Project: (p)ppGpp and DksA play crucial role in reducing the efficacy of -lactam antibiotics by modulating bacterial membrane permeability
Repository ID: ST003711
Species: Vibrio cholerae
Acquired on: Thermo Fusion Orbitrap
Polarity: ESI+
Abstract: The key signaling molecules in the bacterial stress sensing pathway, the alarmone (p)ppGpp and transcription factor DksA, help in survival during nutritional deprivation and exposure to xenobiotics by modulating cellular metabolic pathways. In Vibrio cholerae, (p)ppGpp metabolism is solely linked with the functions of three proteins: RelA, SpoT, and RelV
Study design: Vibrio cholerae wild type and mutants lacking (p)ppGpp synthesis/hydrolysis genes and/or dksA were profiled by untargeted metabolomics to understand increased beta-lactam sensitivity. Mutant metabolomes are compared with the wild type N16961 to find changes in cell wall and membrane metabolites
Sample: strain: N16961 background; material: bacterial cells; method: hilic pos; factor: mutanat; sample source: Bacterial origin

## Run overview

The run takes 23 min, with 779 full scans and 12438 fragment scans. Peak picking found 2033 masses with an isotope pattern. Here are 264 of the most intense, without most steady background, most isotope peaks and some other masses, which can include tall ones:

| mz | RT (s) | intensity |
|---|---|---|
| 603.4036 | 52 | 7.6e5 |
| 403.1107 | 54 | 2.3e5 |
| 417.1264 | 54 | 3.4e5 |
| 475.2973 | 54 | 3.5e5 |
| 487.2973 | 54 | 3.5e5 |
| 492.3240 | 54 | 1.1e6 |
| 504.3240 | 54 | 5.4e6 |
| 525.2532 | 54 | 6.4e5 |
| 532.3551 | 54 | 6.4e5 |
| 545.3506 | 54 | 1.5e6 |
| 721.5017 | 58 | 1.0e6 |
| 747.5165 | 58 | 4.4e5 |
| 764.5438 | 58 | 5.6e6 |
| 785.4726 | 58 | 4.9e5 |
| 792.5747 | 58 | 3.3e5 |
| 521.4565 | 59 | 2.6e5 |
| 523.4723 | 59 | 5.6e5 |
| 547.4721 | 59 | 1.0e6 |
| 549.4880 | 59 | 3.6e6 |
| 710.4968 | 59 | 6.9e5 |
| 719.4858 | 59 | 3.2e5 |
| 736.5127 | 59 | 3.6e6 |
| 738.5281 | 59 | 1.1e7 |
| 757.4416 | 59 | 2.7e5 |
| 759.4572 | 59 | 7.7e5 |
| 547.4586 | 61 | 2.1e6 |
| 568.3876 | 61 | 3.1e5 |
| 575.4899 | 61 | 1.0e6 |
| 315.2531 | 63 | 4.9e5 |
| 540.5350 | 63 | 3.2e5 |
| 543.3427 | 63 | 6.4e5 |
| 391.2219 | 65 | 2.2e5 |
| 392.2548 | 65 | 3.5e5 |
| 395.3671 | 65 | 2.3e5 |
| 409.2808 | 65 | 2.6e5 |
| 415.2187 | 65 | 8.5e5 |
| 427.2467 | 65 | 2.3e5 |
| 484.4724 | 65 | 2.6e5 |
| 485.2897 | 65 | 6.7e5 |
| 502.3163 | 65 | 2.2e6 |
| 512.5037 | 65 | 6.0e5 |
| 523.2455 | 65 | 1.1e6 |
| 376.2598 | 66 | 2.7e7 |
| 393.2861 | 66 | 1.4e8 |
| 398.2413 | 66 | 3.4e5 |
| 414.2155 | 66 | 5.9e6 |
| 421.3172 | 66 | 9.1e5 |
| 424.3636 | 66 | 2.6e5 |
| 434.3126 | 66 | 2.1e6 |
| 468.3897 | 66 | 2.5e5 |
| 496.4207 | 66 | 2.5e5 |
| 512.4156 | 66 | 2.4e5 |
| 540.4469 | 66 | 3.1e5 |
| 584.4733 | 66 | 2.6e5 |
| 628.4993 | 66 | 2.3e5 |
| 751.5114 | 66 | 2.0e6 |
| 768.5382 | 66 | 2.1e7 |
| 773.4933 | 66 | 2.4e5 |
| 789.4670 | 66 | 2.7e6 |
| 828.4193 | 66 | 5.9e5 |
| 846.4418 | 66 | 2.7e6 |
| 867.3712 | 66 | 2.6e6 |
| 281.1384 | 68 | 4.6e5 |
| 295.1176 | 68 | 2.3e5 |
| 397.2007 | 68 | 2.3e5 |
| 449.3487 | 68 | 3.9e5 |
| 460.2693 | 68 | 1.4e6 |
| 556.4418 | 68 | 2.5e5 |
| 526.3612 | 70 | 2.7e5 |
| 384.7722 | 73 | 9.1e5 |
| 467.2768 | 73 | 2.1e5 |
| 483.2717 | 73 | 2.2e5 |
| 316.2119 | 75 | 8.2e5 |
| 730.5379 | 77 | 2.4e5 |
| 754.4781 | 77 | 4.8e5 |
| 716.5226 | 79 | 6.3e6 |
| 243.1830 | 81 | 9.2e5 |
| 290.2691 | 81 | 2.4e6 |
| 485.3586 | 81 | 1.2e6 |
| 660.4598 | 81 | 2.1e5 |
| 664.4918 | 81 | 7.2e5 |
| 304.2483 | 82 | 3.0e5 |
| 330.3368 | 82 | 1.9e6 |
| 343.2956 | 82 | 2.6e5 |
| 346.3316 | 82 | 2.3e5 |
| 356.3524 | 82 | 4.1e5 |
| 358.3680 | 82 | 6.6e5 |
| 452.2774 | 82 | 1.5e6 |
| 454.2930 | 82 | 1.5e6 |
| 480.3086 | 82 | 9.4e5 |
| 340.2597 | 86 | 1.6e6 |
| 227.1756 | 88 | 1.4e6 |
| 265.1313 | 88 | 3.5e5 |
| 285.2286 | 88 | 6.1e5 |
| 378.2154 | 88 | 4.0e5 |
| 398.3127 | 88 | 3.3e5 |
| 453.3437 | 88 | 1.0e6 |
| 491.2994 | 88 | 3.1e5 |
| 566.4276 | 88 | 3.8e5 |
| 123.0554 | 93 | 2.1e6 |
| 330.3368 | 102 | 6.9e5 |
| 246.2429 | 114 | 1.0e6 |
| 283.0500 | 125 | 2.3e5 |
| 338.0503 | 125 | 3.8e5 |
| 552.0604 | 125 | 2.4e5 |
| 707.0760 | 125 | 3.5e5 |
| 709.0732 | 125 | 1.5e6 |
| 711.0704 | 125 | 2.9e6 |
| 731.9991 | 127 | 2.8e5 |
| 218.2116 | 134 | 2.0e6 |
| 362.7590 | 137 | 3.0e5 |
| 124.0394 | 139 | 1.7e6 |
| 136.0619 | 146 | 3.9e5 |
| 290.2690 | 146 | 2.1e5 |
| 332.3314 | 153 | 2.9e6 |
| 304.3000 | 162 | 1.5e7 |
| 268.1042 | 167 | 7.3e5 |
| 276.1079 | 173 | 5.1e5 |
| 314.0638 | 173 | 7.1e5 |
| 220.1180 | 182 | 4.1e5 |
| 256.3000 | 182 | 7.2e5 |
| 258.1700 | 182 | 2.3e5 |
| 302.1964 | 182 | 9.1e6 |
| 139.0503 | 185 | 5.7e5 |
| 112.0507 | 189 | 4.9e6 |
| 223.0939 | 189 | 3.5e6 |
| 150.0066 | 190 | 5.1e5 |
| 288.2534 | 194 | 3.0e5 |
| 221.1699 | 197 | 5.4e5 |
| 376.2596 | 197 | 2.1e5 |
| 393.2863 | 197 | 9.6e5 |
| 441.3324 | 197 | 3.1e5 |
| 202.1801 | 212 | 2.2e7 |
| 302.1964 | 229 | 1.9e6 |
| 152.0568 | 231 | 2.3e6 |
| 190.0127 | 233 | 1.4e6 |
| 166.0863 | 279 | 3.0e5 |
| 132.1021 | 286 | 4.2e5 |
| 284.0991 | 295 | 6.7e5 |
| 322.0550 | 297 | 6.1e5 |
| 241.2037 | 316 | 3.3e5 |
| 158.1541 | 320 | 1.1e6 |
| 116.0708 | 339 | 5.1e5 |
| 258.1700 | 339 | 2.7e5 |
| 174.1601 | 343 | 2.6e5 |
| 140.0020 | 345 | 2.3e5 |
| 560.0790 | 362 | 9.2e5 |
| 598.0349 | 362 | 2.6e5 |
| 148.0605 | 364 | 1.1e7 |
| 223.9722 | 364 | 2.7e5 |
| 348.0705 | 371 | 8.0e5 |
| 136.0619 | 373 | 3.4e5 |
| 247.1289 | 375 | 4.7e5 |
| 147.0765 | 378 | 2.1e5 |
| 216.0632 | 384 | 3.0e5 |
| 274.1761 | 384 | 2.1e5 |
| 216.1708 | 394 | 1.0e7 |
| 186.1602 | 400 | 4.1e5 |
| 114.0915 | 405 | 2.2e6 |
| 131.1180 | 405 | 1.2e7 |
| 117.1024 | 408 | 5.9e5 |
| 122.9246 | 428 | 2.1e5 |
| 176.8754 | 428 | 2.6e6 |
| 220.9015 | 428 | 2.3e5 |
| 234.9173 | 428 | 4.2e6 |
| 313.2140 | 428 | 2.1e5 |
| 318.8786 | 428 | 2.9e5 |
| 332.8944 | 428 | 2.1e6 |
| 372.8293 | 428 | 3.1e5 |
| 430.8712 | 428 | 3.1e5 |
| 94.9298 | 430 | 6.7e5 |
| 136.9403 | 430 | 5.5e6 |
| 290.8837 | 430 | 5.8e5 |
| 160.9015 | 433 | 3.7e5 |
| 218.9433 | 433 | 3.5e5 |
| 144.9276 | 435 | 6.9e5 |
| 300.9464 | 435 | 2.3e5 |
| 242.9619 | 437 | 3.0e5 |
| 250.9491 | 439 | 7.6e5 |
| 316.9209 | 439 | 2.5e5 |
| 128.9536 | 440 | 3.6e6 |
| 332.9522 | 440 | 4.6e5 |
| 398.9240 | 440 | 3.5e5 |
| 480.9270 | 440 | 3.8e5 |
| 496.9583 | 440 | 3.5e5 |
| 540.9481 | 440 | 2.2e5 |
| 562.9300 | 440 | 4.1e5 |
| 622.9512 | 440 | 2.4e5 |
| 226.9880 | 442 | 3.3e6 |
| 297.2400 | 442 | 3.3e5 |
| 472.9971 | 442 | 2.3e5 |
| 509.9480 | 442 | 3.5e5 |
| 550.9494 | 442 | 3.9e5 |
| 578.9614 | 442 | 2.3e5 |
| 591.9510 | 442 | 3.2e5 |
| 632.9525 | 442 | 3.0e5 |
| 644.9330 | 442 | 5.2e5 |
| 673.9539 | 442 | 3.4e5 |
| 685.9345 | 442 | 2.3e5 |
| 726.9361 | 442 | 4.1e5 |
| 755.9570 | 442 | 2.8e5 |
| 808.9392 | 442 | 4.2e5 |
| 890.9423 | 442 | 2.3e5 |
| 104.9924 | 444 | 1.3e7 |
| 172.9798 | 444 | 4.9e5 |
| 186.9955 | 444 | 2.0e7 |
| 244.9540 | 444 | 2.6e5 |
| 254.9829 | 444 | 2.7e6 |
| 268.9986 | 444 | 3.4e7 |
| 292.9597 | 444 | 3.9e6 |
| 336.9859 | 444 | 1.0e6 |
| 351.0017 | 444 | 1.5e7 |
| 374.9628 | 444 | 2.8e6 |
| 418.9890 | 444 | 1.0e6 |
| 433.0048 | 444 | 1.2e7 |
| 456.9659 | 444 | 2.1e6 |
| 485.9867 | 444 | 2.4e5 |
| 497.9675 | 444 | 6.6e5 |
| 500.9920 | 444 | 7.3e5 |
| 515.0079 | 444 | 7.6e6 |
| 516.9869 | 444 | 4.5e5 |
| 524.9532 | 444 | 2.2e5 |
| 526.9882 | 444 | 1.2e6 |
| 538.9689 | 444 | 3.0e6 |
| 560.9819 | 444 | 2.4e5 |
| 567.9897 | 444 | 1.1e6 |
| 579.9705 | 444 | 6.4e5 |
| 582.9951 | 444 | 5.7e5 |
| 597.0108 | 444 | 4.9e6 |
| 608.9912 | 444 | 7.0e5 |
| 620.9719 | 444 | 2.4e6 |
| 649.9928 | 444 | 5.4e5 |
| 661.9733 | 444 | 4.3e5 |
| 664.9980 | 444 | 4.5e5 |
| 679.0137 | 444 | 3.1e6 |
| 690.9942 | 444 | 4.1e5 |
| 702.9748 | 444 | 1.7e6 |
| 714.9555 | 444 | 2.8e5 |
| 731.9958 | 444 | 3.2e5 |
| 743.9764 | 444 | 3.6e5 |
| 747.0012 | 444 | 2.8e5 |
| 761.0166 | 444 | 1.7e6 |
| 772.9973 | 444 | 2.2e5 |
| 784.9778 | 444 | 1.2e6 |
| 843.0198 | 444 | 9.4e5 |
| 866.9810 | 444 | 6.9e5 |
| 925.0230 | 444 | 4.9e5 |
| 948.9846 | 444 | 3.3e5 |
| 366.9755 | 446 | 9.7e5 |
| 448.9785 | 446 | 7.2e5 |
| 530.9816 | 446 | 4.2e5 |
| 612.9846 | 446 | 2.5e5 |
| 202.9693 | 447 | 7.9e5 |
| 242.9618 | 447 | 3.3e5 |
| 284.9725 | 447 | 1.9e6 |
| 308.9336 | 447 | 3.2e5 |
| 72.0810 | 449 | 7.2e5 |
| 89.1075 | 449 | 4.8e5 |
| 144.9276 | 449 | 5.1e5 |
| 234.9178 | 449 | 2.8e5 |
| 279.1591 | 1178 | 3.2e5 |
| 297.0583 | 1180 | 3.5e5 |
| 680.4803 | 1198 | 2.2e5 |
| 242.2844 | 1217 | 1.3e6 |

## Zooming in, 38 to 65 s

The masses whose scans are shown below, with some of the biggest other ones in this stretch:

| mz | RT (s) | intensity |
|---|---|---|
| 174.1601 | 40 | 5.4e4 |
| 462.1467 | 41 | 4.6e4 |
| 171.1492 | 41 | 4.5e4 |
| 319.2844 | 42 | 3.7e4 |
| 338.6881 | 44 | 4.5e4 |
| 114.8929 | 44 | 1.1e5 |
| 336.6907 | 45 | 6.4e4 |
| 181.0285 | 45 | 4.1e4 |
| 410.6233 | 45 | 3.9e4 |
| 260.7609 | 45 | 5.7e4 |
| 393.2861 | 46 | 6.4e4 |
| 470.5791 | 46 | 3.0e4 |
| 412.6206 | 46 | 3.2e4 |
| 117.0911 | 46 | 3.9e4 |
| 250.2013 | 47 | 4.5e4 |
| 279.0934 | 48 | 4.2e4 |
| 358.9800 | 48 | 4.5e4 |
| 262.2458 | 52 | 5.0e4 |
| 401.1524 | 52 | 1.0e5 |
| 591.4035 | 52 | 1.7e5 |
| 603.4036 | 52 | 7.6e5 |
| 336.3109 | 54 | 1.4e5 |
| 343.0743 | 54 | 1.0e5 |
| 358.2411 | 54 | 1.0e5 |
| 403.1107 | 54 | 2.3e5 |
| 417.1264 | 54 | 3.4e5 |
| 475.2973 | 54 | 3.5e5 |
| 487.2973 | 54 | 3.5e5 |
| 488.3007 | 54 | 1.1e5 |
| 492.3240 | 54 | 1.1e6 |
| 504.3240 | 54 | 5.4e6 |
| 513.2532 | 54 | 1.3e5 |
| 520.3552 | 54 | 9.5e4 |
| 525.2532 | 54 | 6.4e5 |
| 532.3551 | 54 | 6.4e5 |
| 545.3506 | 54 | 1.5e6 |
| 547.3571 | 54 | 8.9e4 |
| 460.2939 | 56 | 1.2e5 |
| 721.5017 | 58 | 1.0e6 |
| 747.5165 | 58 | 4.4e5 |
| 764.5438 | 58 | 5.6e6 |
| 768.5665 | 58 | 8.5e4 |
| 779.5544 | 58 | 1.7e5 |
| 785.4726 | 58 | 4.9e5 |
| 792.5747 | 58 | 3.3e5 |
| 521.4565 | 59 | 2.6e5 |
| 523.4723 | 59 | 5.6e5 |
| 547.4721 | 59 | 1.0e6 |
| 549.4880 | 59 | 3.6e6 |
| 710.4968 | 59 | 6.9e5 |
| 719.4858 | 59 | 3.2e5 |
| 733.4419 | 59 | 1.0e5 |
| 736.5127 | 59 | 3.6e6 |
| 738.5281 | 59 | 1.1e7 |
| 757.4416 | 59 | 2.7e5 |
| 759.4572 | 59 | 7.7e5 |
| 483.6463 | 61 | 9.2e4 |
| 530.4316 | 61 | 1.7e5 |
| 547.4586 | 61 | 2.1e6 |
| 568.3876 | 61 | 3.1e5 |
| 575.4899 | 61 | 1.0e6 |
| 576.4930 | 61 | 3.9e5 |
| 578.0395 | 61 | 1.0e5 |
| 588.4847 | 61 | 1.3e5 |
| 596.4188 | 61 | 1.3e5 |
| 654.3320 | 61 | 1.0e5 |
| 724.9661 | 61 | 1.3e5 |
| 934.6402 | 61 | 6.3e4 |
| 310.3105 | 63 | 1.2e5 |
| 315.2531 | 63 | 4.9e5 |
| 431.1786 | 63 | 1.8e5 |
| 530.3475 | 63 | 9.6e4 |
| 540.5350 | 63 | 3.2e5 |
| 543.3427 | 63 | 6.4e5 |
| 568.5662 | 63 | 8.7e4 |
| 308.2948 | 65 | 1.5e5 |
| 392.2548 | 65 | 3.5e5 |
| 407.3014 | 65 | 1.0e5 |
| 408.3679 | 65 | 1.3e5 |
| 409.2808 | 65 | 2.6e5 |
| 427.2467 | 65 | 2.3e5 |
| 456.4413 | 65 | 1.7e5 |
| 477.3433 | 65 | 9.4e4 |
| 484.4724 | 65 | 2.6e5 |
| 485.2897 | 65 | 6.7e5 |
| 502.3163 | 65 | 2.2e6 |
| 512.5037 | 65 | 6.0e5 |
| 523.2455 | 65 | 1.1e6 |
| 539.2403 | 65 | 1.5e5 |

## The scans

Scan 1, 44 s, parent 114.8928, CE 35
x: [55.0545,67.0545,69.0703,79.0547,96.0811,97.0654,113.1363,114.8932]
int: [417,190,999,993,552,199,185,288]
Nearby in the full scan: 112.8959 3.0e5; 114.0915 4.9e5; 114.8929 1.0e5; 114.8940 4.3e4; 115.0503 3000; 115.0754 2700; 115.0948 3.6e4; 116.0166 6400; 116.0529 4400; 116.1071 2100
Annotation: Unknown.

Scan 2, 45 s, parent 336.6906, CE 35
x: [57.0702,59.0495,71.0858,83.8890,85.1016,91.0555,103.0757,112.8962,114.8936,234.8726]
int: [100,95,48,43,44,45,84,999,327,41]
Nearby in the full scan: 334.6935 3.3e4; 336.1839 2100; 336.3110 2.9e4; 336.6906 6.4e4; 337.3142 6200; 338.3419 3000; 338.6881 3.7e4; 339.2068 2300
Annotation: Reads as inorganic or metal-containing ion.

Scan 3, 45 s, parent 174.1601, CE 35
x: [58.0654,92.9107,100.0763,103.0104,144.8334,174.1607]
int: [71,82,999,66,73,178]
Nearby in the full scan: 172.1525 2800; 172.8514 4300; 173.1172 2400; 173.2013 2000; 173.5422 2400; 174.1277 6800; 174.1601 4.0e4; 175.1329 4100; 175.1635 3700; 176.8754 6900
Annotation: Fragments: 100.0763 C5H10NO+, 58.0654 C3H8N+. Ion C8H20N3O+, likely [M+H]+ of C8H19N3O; structure open.
Structure candidates for C8H19N3O [M+H]+, most likely first: 0.44 N-[3-(3-aminopropylamino)propyl]acetamide, CC(=O)NCCCNCCCN; 0.04 4-(3-aminopropylamino)-N-methylbutanamide, CNC(=O)CCCNCCCN; 0.03 N-[1-(3-aminopropylamino)propan-2-yl]acetamide, CC(=O)NC(C)CNCCCN; 0.49 other

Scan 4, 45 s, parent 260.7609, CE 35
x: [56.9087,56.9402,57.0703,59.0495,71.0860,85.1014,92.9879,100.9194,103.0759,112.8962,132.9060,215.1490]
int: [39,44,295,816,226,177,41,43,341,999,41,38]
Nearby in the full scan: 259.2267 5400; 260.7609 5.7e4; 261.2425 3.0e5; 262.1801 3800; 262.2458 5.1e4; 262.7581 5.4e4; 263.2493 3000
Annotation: No annotation. The spectrum may be mixed.

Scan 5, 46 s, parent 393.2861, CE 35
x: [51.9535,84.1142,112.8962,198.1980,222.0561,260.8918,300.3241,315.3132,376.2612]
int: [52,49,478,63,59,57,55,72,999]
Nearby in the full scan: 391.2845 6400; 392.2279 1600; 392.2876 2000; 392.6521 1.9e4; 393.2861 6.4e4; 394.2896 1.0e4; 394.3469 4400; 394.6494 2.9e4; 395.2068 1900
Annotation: Tentatively CC(C)(C)C(=O)Nc1cc(NC(=O)C(C)(C)C)cc(NC(=O)C(C)(C)C)c1 (C21H33N3O3, [M+NH4]+). This scan alone may not settle the call.
Structure candidates for C21H33N3O3 [M+NH4]+, most likely first: 0.56 CC(C)(C)C(=O)Nc1cc(NC(=O)C(C)(C)C)cc(NC(=O)C(C)(C)C)c1; 0.44 other

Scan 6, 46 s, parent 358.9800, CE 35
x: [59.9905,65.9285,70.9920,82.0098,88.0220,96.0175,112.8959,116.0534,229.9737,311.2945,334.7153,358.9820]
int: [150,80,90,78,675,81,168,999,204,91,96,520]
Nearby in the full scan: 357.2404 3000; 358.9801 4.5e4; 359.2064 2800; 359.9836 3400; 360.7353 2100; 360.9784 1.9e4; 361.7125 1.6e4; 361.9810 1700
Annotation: Likely aluminium adduct ion: AlC15H8O7S+.

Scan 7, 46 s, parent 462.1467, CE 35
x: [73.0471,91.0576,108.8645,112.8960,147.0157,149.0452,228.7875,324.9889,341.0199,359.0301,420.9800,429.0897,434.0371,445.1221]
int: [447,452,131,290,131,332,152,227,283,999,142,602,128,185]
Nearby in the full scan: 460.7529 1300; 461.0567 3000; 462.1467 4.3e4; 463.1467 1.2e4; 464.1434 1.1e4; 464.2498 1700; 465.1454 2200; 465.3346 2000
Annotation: Reads as siloxane background ion.

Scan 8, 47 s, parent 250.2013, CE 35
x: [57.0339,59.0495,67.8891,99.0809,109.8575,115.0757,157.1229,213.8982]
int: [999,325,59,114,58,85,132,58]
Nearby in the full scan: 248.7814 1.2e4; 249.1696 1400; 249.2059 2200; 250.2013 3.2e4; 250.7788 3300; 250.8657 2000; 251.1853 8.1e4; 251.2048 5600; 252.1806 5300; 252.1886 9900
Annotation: Assigned product ions: 157.1229 C9H17O2+, 99.0809 C6H11O+, 59.0495 C3H7O+, 57.0339 C3H5O+. Ion formula probably C12H28NO4+.
Structure candidates for C12H24O4 [M+NH4]+, most likely first: 0.31 C=CCOCC(C)OCC(C)OCC(C)O; 0.05 2-[2-(2-prop-2-enoxypropoxy)propoxy]propan-1-ol, C=CCOC(C)COC(C)COC(C)CO; 0.64 other

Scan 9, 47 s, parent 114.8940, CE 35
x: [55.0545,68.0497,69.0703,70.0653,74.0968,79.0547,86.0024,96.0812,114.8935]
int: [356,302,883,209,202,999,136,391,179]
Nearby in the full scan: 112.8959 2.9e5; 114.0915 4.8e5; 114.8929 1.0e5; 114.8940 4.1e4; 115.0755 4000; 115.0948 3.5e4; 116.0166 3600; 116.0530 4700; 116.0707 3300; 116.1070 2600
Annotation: No annotation.

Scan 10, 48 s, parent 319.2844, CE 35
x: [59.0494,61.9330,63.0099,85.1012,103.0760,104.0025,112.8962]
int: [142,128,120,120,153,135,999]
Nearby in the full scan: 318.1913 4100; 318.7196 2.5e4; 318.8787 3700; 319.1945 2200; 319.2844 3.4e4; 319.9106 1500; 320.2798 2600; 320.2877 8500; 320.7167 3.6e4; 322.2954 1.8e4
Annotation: Ion formula C18H39O4+; adduct and structure open. This scan alone may not settle the call. Some main peaks are unassigned, so the spectrum may be mixed. The spectrum may be mixed.

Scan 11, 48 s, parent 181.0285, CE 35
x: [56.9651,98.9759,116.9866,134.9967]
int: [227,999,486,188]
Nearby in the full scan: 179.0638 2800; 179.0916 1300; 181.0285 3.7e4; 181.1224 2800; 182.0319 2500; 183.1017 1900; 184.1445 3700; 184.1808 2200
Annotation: Reads as inorganic or metal-containing ion.

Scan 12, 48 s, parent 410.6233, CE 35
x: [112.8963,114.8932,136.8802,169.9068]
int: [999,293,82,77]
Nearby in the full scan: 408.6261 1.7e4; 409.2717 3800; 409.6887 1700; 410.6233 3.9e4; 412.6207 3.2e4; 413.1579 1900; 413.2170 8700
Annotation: Reads as inorganic or metal-containing ion.

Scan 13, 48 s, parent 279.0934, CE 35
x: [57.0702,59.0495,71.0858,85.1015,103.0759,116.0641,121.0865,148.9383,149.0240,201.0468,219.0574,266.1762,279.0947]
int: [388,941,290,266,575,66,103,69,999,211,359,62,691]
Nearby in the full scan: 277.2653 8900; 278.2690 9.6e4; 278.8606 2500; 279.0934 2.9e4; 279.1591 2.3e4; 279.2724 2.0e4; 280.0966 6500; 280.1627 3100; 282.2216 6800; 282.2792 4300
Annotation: Ion formula probably C18H16OP+. The spectrum may be mixed.

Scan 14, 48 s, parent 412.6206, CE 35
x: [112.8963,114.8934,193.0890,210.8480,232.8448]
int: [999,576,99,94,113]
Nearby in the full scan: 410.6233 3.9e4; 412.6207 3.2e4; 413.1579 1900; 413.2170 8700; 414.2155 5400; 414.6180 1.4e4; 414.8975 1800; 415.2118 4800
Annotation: Reads as inorganic or metal-containing ion.

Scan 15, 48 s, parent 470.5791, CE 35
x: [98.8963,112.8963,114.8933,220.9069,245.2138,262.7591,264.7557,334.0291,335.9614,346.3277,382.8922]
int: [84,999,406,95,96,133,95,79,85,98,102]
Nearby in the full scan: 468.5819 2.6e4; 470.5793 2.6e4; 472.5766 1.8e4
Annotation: Reads as inorganic or metal-containing ion.

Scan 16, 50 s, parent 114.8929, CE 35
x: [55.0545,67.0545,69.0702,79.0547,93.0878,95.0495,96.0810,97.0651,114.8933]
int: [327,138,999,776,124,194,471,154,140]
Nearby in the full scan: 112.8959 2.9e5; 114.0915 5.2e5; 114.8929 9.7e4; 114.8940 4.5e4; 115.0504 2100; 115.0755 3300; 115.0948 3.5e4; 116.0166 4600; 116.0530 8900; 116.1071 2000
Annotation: No annotation.

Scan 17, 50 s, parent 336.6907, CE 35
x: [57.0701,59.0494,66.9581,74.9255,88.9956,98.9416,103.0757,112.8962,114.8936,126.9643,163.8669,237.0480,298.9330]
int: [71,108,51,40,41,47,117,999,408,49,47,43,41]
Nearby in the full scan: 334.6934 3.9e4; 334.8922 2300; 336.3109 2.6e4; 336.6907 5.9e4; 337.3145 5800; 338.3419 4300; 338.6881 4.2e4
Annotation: Reads as inorganic or metal-containing ion.

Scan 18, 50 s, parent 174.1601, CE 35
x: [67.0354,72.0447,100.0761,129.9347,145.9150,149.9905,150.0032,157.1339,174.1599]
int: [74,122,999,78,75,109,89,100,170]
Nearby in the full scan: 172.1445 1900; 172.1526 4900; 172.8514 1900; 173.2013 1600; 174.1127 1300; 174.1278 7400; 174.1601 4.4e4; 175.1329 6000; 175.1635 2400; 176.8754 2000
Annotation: Assigned product ions: 100.0761 C5H10NO+, 72.0447 C3H6NO+. Tentatively N-[3-(3-aminopropylamino)propyl]acetamide, CC(=O)NCCCNCCCN or a related isomer (C8H19N3O, [M+H]+).
Structure candidates for C8H19N3O [M+H]+, most likely first: 0.36 N-[3-(3-aminopropylamino)propyl]acetamide, CC(=O)NCCCNCCCN; 0.64 other

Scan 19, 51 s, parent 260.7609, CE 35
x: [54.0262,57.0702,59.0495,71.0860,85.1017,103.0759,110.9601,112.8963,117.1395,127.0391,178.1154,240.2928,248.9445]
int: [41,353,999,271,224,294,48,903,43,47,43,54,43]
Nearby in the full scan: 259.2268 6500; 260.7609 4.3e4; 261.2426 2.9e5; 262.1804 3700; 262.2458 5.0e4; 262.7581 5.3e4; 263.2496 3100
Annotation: Not annotated. The spectrum may be mixed.

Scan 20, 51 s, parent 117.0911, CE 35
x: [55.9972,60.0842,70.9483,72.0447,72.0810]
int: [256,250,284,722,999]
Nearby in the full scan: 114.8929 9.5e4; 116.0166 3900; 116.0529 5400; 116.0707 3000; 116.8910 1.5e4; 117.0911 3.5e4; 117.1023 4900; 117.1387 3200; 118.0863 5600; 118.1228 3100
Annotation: Ion formula C6H13O2+; adduct and structure open. Possibly formed in the source. Some main peaks are unassigned, so the spectrum may be mixed.

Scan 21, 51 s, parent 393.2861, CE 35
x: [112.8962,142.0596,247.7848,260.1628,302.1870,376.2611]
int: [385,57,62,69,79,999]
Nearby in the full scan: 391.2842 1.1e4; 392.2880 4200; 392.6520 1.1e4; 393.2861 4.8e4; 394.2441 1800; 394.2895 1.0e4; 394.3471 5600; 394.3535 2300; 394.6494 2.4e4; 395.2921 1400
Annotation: Ion formula probably C21H37N4O3+. This scan alone may not settle the call.

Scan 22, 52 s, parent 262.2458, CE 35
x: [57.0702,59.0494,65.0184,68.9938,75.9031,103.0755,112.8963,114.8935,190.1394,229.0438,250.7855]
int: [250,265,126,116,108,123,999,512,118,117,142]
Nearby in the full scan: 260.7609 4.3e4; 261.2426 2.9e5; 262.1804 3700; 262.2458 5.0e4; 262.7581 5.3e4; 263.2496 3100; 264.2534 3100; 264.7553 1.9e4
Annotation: Ion formula C15H33O3+; adduct and structure open. The selected precursor is its M+1 isotope peak. The spectrum may be mixed.

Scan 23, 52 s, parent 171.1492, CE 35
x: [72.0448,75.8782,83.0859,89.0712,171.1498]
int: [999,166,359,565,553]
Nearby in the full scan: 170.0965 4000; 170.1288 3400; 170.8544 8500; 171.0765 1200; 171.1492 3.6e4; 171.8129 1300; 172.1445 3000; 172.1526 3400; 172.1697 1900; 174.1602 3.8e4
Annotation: Fragment formulas: 89.0712 C3H9N2O+, 72.0448 C3H6NO+. Tentatively 3-Cyclohexyl-1,1-dimethylurea, CN(C)C(=O)NC1CCCCC1 (C9H18N2O, [M+H]+).
Structure candidates for C9H18N2O [M+H]+, most likely first: 0.59 3-Cyclohexyl-1,1-dimethylurea, CN(C)C(=O)NC1CCCCC1; 0.41 other

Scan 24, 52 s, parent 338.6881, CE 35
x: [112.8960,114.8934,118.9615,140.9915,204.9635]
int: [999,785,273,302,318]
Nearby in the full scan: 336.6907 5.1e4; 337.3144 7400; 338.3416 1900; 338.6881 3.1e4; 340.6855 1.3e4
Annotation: Reads as inorganic or metal-containing ion.

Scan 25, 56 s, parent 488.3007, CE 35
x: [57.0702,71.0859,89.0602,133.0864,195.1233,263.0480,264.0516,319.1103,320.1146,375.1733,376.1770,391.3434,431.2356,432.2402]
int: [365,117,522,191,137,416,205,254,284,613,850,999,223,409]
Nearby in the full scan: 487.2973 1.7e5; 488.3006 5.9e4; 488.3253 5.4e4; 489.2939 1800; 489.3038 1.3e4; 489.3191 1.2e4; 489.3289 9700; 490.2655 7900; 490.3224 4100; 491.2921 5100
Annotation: Ion formula C29H44O4P+; adduct and structure open. The selected precursor is its M+1 isotope peak.

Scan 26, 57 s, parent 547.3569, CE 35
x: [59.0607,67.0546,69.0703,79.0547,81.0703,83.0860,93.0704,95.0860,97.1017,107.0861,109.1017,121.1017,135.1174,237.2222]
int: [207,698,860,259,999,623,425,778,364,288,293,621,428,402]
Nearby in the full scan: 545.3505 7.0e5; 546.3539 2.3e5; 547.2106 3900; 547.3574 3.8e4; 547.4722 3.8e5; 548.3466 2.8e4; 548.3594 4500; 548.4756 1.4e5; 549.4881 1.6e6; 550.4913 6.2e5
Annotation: Candidate ion formulas, none certain: C31H51N2O4S+ 0.79. If C31H51N2O4S+: fragment formulas: 121.1017 C9H13+, 95.0860 C7H11+, 83.0860 C6H11+, 81.0703 C6H9+, 69.0703 C5H9+, 67.0546 C5H7+. The spectrum may be mixed.

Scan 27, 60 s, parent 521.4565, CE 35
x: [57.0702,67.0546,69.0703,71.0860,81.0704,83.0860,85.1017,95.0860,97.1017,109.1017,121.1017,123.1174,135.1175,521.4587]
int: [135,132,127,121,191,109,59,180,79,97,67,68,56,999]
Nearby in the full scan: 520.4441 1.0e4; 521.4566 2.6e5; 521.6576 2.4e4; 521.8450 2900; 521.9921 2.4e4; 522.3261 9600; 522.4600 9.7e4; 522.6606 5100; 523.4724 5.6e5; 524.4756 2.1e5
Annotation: No annotation.

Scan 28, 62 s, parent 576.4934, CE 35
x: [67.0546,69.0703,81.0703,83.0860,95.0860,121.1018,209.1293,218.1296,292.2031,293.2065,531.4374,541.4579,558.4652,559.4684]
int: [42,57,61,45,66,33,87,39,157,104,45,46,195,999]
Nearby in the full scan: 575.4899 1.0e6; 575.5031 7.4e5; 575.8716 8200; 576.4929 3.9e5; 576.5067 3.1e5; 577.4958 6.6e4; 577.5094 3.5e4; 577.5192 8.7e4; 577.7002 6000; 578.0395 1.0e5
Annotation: Ion formula C34H63N4O3+; adduct and structure open. The selected precursor is its M+1 isotope peak.

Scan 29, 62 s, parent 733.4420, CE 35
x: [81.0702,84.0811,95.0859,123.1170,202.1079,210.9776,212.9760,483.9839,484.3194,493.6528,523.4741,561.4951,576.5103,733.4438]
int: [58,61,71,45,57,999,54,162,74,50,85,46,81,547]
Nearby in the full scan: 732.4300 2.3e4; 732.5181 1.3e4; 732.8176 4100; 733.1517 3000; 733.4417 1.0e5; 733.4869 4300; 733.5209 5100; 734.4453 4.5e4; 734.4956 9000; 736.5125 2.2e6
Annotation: No confident match or formula.

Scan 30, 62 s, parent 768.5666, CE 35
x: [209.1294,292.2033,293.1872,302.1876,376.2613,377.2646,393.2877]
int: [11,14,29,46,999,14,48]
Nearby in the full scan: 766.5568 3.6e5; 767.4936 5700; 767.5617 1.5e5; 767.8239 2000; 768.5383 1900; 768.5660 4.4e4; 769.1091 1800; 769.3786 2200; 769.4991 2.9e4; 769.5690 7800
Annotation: Ion formula probably C40H81NO10P+.

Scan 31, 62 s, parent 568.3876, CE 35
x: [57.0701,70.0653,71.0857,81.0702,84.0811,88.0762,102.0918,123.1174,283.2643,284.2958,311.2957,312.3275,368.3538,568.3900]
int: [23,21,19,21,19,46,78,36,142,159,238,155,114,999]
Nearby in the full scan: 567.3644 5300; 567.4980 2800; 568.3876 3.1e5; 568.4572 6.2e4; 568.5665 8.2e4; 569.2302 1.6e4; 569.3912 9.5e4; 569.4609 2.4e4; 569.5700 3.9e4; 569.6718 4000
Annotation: Ion C32H55KN3O3+, likely [M+K]+ of C32H55N3O3; structure open. This ion alone may not settle the call.

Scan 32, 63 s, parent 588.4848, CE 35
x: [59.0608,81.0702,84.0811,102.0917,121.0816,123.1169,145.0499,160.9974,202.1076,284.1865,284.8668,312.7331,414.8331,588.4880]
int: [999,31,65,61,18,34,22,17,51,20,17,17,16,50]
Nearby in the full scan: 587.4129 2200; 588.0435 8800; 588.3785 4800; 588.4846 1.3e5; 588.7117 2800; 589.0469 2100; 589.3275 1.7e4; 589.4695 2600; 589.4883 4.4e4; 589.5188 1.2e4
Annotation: Ion formula probably C34H62N5O3+. This ion alone may not settle the call.

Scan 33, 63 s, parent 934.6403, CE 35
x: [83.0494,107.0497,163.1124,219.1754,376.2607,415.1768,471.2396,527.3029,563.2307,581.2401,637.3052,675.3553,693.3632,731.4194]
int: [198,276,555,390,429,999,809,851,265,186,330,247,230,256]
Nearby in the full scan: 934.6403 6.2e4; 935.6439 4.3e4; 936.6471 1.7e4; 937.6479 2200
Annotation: Assigned ions: 527.3029 C31H43O7+, 471.2396 C27H35O7+, 415.1768 C23H27O7+, 163.1124 C11H15O+. [M+NH4]+ of C56H84O10, probably CC(C)(C)c1cc(CCC(=O)OCC(CO)(COC(=O)CCc2cc(C(C)(C)C)c(O)c(C(C)(C)C)c2)COC(=O)CCc2cc(C(C)(C)C)c(O)c(C(C)(C)C)c2)cc(C(C)(C)C)c1O.
Structure candidates for C56H84O10 [M+NH4]+, most likely first: 0.72 CC(C)(C)c1cc(CCC(=O)OCC(CO)(COC(=O)CCc2cc(C(C)(C)C)c(O)c(C(C)(C)C)c2)COC(=O)CCc2cc(C(C)(C)C)c(O)c(C(C)(C)C)c2)cc(C(C)(C)C)c1O; 0.28 other

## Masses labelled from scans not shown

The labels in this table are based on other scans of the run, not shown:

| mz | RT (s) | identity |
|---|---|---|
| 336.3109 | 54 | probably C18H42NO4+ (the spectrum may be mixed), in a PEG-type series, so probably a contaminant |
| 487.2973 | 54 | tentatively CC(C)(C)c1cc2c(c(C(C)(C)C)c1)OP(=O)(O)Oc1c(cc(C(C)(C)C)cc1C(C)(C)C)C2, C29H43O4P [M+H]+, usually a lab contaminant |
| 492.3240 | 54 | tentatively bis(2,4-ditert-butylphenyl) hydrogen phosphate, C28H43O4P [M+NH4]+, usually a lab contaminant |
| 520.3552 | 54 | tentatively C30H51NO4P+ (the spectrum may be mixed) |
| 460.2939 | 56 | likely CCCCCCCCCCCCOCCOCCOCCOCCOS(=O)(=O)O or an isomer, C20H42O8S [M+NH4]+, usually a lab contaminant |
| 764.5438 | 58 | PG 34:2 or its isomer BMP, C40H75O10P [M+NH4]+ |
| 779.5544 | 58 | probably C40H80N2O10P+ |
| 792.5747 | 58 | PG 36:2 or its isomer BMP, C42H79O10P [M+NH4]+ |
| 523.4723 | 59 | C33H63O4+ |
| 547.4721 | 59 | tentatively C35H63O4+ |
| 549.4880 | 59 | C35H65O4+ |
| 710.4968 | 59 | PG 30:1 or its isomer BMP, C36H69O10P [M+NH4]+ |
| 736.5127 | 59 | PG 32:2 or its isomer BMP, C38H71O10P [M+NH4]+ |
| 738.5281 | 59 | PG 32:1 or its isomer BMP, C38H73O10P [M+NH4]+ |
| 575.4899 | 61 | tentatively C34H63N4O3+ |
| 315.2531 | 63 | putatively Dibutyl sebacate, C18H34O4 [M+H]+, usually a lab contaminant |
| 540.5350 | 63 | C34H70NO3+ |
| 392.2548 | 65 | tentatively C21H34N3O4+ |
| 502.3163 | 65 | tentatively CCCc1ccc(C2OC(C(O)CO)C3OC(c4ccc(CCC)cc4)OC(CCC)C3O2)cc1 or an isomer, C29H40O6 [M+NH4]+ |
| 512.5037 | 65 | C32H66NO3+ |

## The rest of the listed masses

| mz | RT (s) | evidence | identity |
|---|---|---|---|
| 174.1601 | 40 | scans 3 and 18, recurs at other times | tentatively N-[3-(3-aminopropylamino)propyl]acetamide or an isomer, C8H19N3O [M+H]+ (perhaps background, or a peak's tail) |
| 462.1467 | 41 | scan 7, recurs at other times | probably a siloxane background ion (perhaps background, or a peak's tail) |
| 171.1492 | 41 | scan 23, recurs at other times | tentatively 3-Cyclohexyl-1,1-dimethylurea, C9H18N2O [M+H]+ (perhaps background, or a peak's tail) |
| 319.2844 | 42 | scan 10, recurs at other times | probably C18H39O4+ (the spectrum may be mixed) (perhaps background, or a peak's tail) |
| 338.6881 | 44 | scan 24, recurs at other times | probably an inorganic or metal-containing ion (perhaps background, or a peak's tail) |
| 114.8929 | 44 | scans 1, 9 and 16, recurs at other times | unknown (perhaps background, or a peak's tail) |
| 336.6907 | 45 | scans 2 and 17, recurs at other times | probably an inorganic or metal-containing ion (perhaps background, or a peak's tail) |
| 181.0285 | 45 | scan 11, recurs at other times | probably an inorganic or metal-containing ion (perhaps background, or a peak's tail) |
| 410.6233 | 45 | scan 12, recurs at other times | probably an inorganic or metal-containing ion (perhaps background, or a peak's tail) |
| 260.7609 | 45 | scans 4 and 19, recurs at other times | unknown (perhaps background, or a peak's tail) |
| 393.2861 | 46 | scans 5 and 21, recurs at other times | tentatively CC(C)(C)C(=O)Nc1cc(NC(=O)C(C)(C)C)cc(NC(=O)C(C)(C)C)c1, C21H33N3O3 [M+NH4]+, usually a lab contaminant (perhaps background, or a peak's tail) |
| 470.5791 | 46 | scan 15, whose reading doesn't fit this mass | unknown |
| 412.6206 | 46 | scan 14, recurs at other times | probably an inorganic or metal-containing ion (perhaps background, or a peak's tail) |
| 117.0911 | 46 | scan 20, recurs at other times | probably C6H13O2+ (the spectrum may be mixed) (perhaps background, or a peak's tail) |
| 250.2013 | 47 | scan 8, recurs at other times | tentatively C12H28NO4+ (perhaps background, or a peak's tail) |
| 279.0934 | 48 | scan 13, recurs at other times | tentatively C18H16OP+ (the spectrum may be mixed) (perhaps background, or a peak's tail) |
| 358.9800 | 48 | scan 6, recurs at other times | probably an aluminium adduct ion (perhaps background, or a peak's tail) |
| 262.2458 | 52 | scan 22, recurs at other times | perhaps an isotope peak of C15H33O3+ (perhaps background, or a peak's tail) |
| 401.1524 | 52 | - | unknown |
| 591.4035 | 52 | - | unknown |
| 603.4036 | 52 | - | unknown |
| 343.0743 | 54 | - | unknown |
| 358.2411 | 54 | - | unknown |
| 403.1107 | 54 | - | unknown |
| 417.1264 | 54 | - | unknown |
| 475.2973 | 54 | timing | probably [M+H]+ of the molecule that gives 492.3240 (C28H43O4P), usually a lab contaminant |
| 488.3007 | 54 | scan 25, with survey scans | probably an isotope peak of 487.2973 |
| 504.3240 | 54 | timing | probably [M+NH4]+ of the molecule that gives 487.2973 (C29H43O4P), usually a lab contaminant |
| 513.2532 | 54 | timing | probably [M+K]+ of the molecule that gives 492.3240 (C28H43O4P), usually a lab contaminant |
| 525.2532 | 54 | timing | probably [M+K]+ of the molecule that gives 487.2973 (C29H43O4P), usually a lab contaminant |
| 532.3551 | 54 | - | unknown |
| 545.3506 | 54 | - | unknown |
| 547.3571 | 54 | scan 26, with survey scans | probably an isotope peak of 545.3506 |
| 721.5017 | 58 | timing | probably [M+H]+ of the molecule that gives 738.5281 (PG 32:1 or its isomer BMP) |
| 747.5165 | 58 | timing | probably [M+H]+ of the molecule that gives 764.5438 (PG 34:2 or its isomer BMP) |
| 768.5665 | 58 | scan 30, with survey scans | probably an isotope peak of 764.5438 |
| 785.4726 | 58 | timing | probably [M+K]+ of the molecule that gives 764.5438 (PG 34:2 or its isomer BMP) |
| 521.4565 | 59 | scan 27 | unknown |
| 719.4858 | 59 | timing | probably [M+H]+ of the molecule that gives 736.5127 (PG 32:2 or its isomer BMP) |
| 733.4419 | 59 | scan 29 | unknown |
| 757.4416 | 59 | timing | probably [M+K]+ of the molecule that gives 736.5127 (PG 32:2 or its isomer BMP) |
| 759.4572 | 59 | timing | probably [M+K]+ of the molecule that gives 738.5281 (PG 32:1 or its isomer BMP) |
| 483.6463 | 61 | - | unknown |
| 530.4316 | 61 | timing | probably [M+H]+ of the molecule that gives 568.3876 (C32H55N3O3) |
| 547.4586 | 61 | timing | probably [M+NH4]+ of the molecule that gives 568.3876 (C32H55N3O3) |
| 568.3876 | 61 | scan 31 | probably C32H55N3O3 [M+K]+ |
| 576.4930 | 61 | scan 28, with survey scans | probably an isotope peak of 575.4899 |
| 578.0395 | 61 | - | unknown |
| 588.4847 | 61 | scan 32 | tentatively C34H62N5O3+ |
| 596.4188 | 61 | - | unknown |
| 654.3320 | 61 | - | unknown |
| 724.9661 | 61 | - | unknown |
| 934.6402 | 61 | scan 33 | likely CC(C)(C)c1cc(CCC(=O)OCC(CO)(COC(=O)CCc2cc(C(C)(C)C)c(O)c(C(C)(C)C)c2)COC(=O)CCc2cc(C(C)(C)C)c(O)c(C(C)(C)C)c2)cc(C(C)(C)C)c1O, C56H84O10 [M+NH4]+, usually a lab contaminant |
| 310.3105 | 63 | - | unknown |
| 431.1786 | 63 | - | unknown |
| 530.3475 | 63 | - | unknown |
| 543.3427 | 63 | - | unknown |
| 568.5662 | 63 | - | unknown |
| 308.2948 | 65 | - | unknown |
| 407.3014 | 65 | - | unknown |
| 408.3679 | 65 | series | likely an ethoxylated polymer, in a series with steps of C2H4O |
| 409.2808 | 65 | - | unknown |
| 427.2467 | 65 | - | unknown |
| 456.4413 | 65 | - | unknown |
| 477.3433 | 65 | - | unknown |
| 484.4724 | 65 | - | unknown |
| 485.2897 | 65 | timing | probably [M+H]+ of the molecule that gives 502.3163 (C29H40O6) |
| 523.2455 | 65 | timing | probably [M+K]+ of the molecule that gives 502.3163 (C29H40O6) |
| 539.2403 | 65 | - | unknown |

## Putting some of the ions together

- At 54 s, 3 masses probably come from one molecule, tentatively bis(2,4-ditert-butylphenyl) hydrogen phosphate (C28H43O4P), usually a lab contaminant: 492.3240 [M+NH4]+, 475.2973 [M+H]+ and 513.2532 [M+K]+.
- At 54 s, 3 masses probably come from one molecule, tentatively CC(C)(C)c1cc2c(c(C(C)(C)C)c1)OP(=O)(O)Oc1c(cc(C(C)(C)C)cc1C(C)(C)C)C2 (C29H43O4P), usually a lab contaminant: 487.2973 [M+H]+, 504.3240 [M+NH4]+ and 525.2532 [M+K]+.
- At 58 s, 3 masses probably come from one molecule, PG 34:2 or its isomer BMP (C40H75O10P): 764.5438 [M+NH4]+, 747.5165 [M+H]+ and 785.4726 [M+K]+.
- At 59 s, 3 masses probably come from one molecule, PG 32:1 or its isomer BMP (C38H73O10P): 738.5281 [M+NH4]+, 721.5017 [M+H]+ and 759.4572 [M+K]+.
- At 59 s, 3 masses probably come from one molecule, PG 32:2 or its isomer BMP (C38H71O10P): 736.5127 [M+NH4]+, 719.4858 [M+H]+ and 757.4416 [M+K]+.
- At 61 s, 3 masses probably come from one molecule, C32H55N3O3: 568.3876 [M+K]+, 530.4316 [M+H]+ and 547.4586 [M+NH4]+.
- At 65 s, 3 masses probably come from one molecule, tentatively CCCc1ccc(C2OC(C(O)CO)C3OC(c4ccc(CCC)cc4)OC(CCC)C3O2)cc1 or an isomer (C29H40O6): 502.3163 [M+NH4]+, 485.2897 [M+H]+ and 523.2455 [M+K]+.